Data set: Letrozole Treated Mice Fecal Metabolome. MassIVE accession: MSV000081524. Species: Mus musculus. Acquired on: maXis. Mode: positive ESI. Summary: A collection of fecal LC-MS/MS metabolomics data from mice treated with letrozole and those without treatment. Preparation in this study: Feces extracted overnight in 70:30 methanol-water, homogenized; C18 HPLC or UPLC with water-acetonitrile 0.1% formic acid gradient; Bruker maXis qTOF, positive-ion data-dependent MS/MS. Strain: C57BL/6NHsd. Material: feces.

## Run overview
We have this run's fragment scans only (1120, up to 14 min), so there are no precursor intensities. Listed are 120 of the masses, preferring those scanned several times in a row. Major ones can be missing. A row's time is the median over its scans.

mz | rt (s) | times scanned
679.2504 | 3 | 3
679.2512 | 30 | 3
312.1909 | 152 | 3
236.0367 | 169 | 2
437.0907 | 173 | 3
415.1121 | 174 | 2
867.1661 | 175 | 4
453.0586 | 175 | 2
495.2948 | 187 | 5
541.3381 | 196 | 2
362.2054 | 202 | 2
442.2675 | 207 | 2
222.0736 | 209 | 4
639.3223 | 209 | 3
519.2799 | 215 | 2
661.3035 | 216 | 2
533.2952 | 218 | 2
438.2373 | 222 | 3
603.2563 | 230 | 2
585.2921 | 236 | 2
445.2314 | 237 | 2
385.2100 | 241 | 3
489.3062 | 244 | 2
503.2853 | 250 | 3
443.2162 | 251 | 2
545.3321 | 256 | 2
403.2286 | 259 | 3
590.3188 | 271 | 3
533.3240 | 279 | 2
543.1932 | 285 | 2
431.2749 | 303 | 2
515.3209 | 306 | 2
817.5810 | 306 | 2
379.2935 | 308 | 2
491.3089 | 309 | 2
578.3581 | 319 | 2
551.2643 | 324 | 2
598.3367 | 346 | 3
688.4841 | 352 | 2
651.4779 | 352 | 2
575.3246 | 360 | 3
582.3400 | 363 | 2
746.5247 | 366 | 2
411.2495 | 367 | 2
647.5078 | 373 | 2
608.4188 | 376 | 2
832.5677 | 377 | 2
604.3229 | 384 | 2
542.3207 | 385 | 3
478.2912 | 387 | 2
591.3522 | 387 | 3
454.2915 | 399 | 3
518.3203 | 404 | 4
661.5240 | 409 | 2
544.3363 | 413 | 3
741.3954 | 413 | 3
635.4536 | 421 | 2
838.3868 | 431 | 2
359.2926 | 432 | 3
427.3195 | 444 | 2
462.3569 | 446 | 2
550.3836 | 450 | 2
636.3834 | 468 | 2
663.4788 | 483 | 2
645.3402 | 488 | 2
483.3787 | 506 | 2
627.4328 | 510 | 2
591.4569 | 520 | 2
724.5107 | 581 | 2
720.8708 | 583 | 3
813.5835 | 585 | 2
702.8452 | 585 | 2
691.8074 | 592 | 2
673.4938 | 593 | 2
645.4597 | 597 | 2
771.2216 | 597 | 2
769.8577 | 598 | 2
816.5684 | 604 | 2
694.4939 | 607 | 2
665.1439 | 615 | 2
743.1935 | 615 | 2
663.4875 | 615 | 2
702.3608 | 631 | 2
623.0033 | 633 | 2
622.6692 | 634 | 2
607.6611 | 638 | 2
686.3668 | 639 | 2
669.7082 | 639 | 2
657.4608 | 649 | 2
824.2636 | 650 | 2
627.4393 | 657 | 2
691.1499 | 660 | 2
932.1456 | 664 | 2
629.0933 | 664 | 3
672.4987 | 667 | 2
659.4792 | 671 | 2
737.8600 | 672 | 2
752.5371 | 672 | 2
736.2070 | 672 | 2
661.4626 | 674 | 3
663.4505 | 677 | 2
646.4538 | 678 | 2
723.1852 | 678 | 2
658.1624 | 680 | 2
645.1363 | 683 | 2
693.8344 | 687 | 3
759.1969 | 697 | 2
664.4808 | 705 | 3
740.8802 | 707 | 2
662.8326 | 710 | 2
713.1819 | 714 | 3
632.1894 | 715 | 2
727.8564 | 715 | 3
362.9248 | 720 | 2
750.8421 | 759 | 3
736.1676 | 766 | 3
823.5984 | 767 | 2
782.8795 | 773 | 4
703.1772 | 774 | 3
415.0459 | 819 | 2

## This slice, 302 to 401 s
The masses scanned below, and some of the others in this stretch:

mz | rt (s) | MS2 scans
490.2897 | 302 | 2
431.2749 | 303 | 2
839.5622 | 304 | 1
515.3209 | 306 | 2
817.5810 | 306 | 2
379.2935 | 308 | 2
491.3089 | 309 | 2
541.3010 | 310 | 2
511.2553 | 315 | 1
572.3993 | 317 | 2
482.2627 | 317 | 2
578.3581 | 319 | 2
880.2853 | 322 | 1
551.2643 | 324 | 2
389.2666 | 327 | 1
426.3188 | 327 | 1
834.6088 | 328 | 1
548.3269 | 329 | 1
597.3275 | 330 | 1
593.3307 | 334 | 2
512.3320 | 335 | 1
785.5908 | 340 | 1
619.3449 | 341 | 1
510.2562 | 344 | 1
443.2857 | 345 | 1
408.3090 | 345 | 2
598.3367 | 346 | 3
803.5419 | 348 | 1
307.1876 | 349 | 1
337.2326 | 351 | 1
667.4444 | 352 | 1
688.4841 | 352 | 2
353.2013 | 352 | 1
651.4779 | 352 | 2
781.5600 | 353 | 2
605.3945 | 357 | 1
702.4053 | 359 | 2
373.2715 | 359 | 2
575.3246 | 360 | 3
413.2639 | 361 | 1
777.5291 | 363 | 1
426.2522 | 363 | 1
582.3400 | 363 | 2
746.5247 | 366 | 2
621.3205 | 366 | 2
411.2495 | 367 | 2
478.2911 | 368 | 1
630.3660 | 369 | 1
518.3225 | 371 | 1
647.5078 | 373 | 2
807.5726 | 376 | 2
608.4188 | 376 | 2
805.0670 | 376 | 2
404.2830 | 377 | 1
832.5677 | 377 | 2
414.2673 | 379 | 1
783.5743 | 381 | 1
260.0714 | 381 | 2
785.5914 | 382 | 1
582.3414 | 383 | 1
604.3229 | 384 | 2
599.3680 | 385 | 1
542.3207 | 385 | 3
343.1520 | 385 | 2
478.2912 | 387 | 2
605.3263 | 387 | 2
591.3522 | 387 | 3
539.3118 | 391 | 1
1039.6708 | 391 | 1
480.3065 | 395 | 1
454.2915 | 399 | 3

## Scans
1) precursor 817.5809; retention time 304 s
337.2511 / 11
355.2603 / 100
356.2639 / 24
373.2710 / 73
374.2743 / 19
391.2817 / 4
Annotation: Composition C48H81O10+; not identified further.
Peak formulas, by exact mass:
337.2511 = C24H33O+
355.2603 = C24H35O2+
373.2710 = C24H37O3+
391.2817 = C24H39O4+

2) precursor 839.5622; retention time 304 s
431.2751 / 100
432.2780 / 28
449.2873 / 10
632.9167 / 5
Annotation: Composition C48H80NaO10+; not identified further.
Peak formulas, by exact mass:
431.2751 = C26H39O5+
449.2873 = C26H41O6+

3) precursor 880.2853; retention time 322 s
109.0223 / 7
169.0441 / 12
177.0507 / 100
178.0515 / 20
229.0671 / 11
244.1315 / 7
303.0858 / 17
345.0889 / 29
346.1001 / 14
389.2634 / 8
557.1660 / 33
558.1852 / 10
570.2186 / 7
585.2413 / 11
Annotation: Ion formula probably C40H50NO21+.

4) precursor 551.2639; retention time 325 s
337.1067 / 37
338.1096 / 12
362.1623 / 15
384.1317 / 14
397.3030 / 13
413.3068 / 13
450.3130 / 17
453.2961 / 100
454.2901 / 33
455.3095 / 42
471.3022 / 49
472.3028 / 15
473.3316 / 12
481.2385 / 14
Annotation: Ion formula probably C27H44NaO8S+.

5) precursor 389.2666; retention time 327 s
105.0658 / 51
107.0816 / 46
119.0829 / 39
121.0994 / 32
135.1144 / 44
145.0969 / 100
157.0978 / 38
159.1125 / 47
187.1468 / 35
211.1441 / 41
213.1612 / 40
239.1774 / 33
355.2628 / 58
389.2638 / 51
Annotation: Ion formula probably C24H37O4+. This ion alone may not settle the call. Some main peaks are unassigned, so the spectrum may be mixed.

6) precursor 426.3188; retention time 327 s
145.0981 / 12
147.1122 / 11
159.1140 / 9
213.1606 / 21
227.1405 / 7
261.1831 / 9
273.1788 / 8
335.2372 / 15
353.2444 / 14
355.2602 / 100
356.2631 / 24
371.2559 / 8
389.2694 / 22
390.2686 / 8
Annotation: Likely cholic acid, CC(CCC(=O)O)C1CCC2C3C(O)CC4CC(O)CCC4(C)C3CC(O)C12C or a close isomer (C24H40O5, [M+NH4]+). Likely class: Steroids and steroid derivatives. A better scan would help confirm this.
Peak formulas, by exact mass:
159.1140 = C12H15+
213.1606 = C16H21+
227.1405 = C16H19O+
355.2602 = C24H35O2+
Possible structures for C24H40O5 [M+NH4]+ (probability):
cholic acid, CC(CCC(=O)O)C1CCC2C3C(O)CC4CC(O)CCC4(C)C3CC(O)C12C (0.24)
Muricholic acid, CC(CCC(=O)O)C1CCC2C3C(O)C(O)C4CC(O)CCC4(C)C3CCC12C (0.13)
avicholic acid, CC(CCC(=O)O)C1C(O)CC2C3C(O)CC4CC(O)CCC4(C)C3CCC21C (0.05)
CC(CCC(=O)O)C1CC(O)C2C3CCC4CC(O)CCC4(C)C3C(O)CC12C (0.04)
1,3,12-Trihydroxycholan-24-oic acid, CC(CCC(=O)O)C1CCC2C3CCC4CC(O)CC(O)C4(C)C3CC(O)C12C (0.04)
none of these (0.50)

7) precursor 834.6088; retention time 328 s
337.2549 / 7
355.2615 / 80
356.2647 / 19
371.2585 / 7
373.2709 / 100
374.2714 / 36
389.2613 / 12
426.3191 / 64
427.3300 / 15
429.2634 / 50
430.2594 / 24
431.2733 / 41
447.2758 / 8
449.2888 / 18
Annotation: Elutes with scan 6, and together they fit one molecule, C24H40O5, as [M+NH4]+ there and [2M+NH4]+ here. The ion is then C48H84NO10+.
Peak formulas, by exact mass:
337.2549 = C17H37O6+
355.2615 = C24H35O2+
373.2709 = C24H37O3+
426.3191 = C24H44NO5+
427.3300 = C32H43+
429.2634 = C19H41O10+
430.2594 = C18H40NO10+
431.2733 = C26H39O5+
449.2888 = C29H39NO3+•

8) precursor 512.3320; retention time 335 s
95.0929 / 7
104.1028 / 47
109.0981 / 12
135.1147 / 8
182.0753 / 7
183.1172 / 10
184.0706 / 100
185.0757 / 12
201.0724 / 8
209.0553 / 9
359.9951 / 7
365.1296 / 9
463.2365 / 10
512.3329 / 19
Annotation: C24H51NO8P+; most likely C24H50NO8P as [M+H]+. No structure assigned. Likely class: Glycerophospholipids.
Peak formulas, by exact mass:
135.1147 = C10H15+
184.0706 = C5H15NO4P+
201.0724 = C9H13O5+
209.0553 = C7H14O5P+
512.3329 = C24H51NO8P+ (precursor)

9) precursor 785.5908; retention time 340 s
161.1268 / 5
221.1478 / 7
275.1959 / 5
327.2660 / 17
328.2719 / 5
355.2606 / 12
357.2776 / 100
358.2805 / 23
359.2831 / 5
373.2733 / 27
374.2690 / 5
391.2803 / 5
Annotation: Composition C48H81O8+; not identified further.

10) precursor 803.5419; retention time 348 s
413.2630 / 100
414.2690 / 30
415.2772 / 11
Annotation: Composition C48H76NaO8+; not identified further. Likely class: Steroids and steroid derivatives.

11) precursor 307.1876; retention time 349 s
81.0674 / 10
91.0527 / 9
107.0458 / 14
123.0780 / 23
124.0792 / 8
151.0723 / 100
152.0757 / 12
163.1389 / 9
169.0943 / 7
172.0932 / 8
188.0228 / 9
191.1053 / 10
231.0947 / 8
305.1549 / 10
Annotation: Ion formula probably C18H27O4+. A better scan would help confirm this. Some main peaks are unassigned, so the spectrum may be mixed.

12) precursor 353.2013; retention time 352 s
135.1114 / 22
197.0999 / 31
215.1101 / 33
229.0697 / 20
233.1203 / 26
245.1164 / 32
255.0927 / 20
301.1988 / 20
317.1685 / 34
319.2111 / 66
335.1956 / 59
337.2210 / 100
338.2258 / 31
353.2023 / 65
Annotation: Losses from the precursor: H2S to 319.2111. No confident formula. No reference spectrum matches.

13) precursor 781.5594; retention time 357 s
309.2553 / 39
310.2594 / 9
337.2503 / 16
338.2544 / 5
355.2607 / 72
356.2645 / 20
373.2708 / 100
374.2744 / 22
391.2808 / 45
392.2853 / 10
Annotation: Composition C48H77O8+; not identified further. Likely class: Steroids and steroid derivatives.
Peak formulas, by exact mass:
309.2553 = C23H33+
337.2503 = C24H33O+
355.2607 = C24H35O2+
373.2708 = C24H37O3+
391.2808 = C24H39O4+

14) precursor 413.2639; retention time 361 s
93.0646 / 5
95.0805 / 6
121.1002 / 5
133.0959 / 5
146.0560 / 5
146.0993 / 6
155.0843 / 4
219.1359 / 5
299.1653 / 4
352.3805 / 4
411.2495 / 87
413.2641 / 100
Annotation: Ion formula probably C24H38NaO4+. A better scan would help confirm this.

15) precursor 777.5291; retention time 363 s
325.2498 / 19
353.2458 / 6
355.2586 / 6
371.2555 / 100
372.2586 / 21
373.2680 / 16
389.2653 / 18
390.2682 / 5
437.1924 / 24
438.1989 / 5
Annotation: Composition C48H73O8+; not identified further. Likely class: Steroids and steroid derivatives.
Peak formulas, by exact mass:
325.2498 = C23H33O+
353.2458 = C24H33O2+
355.2586 = C24H35O2+
371.2555 = C24H35O3+
373.2680 = C24H37O3+
389.2653 = C24H37O4+
437.1924 = C26H29O6+

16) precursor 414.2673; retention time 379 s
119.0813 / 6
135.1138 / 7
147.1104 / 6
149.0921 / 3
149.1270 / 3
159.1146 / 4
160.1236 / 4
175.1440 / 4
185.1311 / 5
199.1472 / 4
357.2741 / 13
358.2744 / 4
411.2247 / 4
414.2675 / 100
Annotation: Small ions: 159.1146 C12H15+, 147.1104 C6H15N2O2+. No confident formula. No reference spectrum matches.

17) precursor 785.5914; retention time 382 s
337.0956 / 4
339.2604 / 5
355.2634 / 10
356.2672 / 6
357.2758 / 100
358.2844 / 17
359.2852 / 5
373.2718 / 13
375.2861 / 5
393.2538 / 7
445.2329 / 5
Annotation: Composition C48H81O8+; not identified further. Likely class: Steroids and steroid derivatives.
Peak formulas, by exact mass:
357.2758 = C24H37O2+
358.2844 = C24H38O2+•
373.2718 = C24H37O3+
375.2861 = C24H39O3+
393.2538 = C30H33+

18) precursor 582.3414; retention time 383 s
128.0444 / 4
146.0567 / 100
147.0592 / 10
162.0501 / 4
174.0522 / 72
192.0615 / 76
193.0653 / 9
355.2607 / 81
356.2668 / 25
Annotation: C34H48NO7+; most likely C34H47NO7 as [M+H]+. No structure assigned. A better scan would help confirm this.
Peak formulas, by exact mass:
174.0522 = C10H8NO2+
355.2607 = C24H35O2+
Possible structures for C34H47NO7 [M+H]+ (probability):
CC(CCC(=O)O)C1CCC2C3C(O)CC4CC(OC(=O)CC5C(=O)Nc6ccccc65)CCC4(C)C3CC(O)C12C (in silico) (0.15)
none of these (0.85)

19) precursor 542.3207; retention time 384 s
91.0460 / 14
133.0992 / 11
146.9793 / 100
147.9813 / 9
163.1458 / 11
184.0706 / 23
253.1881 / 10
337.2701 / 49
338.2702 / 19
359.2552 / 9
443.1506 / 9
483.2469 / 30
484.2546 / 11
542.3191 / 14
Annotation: Ion formula probably C28H49NO7P+. Likely class: Glycerophospholipids.
Peak formulas, by exact mass:
133.0992 = C10H13+
163.1458 = C12H19+
184.0706 = C5H15NO4P+
253.1881 = C12H30O3P+
337.2701 = C21H37O3+
359.2552 = C23H35O3+ (C5H14NO4P lost)
483.2469 = C25H40O7P+ (C3H9N lost)
484.2546 = C25H41O7P+•
542.3191 = C28H49NO7P+ (precursor)

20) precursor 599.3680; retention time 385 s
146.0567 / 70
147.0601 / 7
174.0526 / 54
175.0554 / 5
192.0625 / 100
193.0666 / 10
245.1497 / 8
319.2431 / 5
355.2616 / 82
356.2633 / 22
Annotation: Elutes with scan 18, and the two masses fit one molecule, C34H47NO7, as [M+H]+ there and [M+NH4]+ here. The ion is then C34H51N2O7+.
Peak formulas, by exact mass:
174.0526 = C10H8NO2+
192.0625 = C10H10NO3+
245.1497 = C16H21O2+
319.2431 = C17H35O5+
355.2616 = C24H35O2+
Possible structures for C34H47NO7 [M+NH4]+ (probability):
CC(CCC(=O)O)C1CCC2C3C(O)CC4CC(OC(=O)CC5C(=O)Nc6ccccc65)CCC4(C)C3CC(O)C12C (in silico) (0.15)
none of these (0.85)

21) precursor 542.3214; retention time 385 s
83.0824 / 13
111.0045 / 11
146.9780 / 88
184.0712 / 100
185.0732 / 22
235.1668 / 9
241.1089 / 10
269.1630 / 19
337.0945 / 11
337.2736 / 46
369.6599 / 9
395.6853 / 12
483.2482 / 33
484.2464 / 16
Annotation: Tentatively the lipid LPC 20:5 (C28H48NO7P, [M+H]+).
Peak formulas, by exact mass:
184.0712 = C5H15NO4P+
235.1668 = C15H23O2+
337.2736 = C24H35N+•
483.2482 = C25H40O7P+ (C3H9N lost)

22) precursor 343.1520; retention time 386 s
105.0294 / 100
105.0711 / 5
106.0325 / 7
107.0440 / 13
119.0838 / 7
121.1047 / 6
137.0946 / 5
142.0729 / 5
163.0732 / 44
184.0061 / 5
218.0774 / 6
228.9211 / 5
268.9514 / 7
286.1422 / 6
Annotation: Composition C20H23O5+; not identified further. Some main peaks are unassigned, so the spectrum may be mixed.

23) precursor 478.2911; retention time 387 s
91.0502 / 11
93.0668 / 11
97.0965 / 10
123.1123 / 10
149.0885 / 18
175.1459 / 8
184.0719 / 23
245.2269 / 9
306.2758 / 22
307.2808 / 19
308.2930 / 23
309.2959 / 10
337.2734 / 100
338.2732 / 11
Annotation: Composition C23H45NO7P+; not identified further. A better scan would help confirm this.

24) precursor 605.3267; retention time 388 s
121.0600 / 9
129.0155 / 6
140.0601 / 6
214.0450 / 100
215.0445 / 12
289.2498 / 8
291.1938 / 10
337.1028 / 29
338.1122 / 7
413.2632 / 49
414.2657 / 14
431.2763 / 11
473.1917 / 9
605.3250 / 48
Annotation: Ion formula probably C29H51NO10P+. What was isolated is the M+1 isotope of that ion.

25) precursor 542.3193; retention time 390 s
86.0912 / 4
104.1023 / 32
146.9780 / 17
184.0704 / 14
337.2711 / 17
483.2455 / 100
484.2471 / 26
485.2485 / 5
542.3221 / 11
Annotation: C26H50NNaO7P+; most likely C26H50NO7P as [M+Na]+. No structure assigned.
Peak formulas, by exact mass:
337.2711 = C21H37O3+
483.2455 = C23H41NaO7P+ (C3H9N lost)
542.3221 = C26H50NNaO7P+ (precursor)

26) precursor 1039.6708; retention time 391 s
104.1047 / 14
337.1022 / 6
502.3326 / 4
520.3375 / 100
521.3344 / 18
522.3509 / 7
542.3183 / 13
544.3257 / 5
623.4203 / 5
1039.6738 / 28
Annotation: Ion formula probably C52H101N2O14P2+. This ion alone may not settle the call. Some main peaks are unassigned, so the spectrum may be mixed.

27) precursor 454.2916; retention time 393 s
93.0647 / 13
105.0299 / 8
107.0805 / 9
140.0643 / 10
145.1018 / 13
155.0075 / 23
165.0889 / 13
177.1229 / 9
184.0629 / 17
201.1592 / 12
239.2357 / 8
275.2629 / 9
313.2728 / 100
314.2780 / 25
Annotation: Ion formula probably C21H45NO7P+.

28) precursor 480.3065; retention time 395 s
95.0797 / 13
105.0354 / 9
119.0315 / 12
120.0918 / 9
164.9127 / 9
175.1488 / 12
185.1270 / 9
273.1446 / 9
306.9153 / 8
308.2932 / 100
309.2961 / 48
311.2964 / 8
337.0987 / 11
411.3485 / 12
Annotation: C23H47NO7P+; most likely C23H46NO7P as [M+H]+. No structure assigned. Likely class: Glycerophospholipids.
Peak formulas, by exact mass:
119.0315 = C4H7O4+
273.1446 = C10H26O6P+
308.2932 = C20H38NO+ (C3H9O6P lost)

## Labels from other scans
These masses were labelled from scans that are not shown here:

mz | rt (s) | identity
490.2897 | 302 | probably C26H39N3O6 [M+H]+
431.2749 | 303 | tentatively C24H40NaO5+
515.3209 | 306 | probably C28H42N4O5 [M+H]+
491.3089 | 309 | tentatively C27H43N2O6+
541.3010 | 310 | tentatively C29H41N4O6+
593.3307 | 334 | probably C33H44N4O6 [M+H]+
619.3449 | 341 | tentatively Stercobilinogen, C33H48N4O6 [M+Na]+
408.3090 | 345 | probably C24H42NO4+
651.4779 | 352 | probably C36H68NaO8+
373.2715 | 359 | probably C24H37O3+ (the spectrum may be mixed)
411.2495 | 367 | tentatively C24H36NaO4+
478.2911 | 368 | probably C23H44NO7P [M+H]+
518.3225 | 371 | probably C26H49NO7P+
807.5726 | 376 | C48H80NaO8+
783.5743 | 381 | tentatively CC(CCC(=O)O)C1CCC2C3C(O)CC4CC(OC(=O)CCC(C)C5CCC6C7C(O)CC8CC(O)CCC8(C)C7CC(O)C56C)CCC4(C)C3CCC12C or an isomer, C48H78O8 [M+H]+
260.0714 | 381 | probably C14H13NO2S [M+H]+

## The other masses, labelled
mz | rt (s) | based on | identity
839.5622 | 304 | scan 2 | C48H80NaO10+
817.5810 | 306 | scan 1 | C48H81O10+
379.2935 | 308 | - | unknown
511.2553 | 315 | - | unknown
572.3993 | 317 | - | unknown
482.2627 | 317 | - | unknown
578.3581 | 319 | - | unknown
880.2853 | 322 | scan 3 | tentatively C40H50NO21+
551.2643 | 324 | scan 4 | tentatively C27H44NaO8S+
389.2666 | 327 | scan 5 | tentatively C24H37O4+ (the spectrum may be mixed)
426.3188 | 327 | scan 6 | likely cholic acid or an isomer, C24H40O5 [M+NH4]+
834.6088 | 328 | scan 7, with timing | probably [2M+NH4]+ of the molecule that gives 426.3188 (likely cholic acid or an isomer)
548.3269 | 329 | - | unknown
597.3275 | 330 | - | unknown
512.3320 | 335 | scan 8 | probably C24H50NO8P [M+H]+
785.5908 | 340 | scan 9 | probably C48H81O8+
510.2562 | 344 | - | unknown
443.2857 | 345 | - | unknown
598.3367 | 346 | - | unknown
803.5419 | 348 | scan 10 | C48H76NaO8+
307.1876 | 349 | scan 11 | tentatively C18H27O4+ (the spectrum may be mixed)
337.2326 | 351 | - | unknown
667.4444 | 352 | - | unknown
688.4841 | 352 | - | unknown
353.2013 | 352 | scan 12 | unknown
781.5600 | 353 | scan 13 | C48H77O8+
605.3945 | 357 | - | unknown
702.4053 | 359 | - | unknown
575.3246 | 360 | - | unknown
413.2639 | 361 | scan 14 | tentatively C24H38NaO4+
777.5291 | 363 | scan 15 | C48H73O8+
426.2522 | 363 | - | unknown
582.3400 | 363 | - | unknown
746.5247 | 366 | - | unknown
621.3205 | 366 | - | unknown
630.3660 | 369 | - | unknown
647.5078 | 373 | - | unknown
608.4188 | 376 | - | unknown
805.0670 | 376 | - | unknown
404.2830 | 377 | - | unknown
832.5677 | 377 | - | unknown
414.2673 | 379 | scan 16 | unknown
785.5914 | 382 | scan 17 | C48H81O8+
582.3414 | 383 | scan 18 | probably C34H47NO7 [M+H]+
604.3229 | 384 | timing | probably [M+Na]+ of the molecule that gives 582.3414 (C34H47NO7)
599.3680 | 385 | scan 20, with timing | probably [M+NH4]+ of the molecule that gives 582.3414 (C34H47NO7)
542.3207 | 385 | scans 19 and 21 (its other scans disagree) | tentatively LPC 20:5, C28H48NO7P [M+H]+
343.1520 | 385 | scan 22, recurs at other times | probably C20H23O5+ (the spectrum may be mixed) (perhaps background, or a peak's tail)
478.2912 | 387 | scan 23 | probably C23H45NO7P+
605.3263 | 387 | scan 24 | perhaps an isotope peak of C29H51NO10P+
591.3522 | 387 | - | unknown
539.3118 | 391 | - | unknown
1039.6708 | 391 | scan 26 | tentatively C52H101N2O14P2+ (the spectrum may be mixed)
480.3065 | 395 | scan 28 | probably C23H46NO7P [M+H]+
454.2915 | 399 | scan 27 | tentatively C21H45NO7P+

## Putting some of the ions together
- At 327 s, 2 masses probably come from one molecule, likely cholic acid or an isomer (C24H40O5): 426.3188 [M+NH4]+ and 834.6088 [2M+NH4]+.
- At 383 s, 3 masses probably come from one molecule, C34H47NO7: 582.3414 [M+H]+, 604.3229 [M+Na]+ and 599.3680 [M+NH4]+.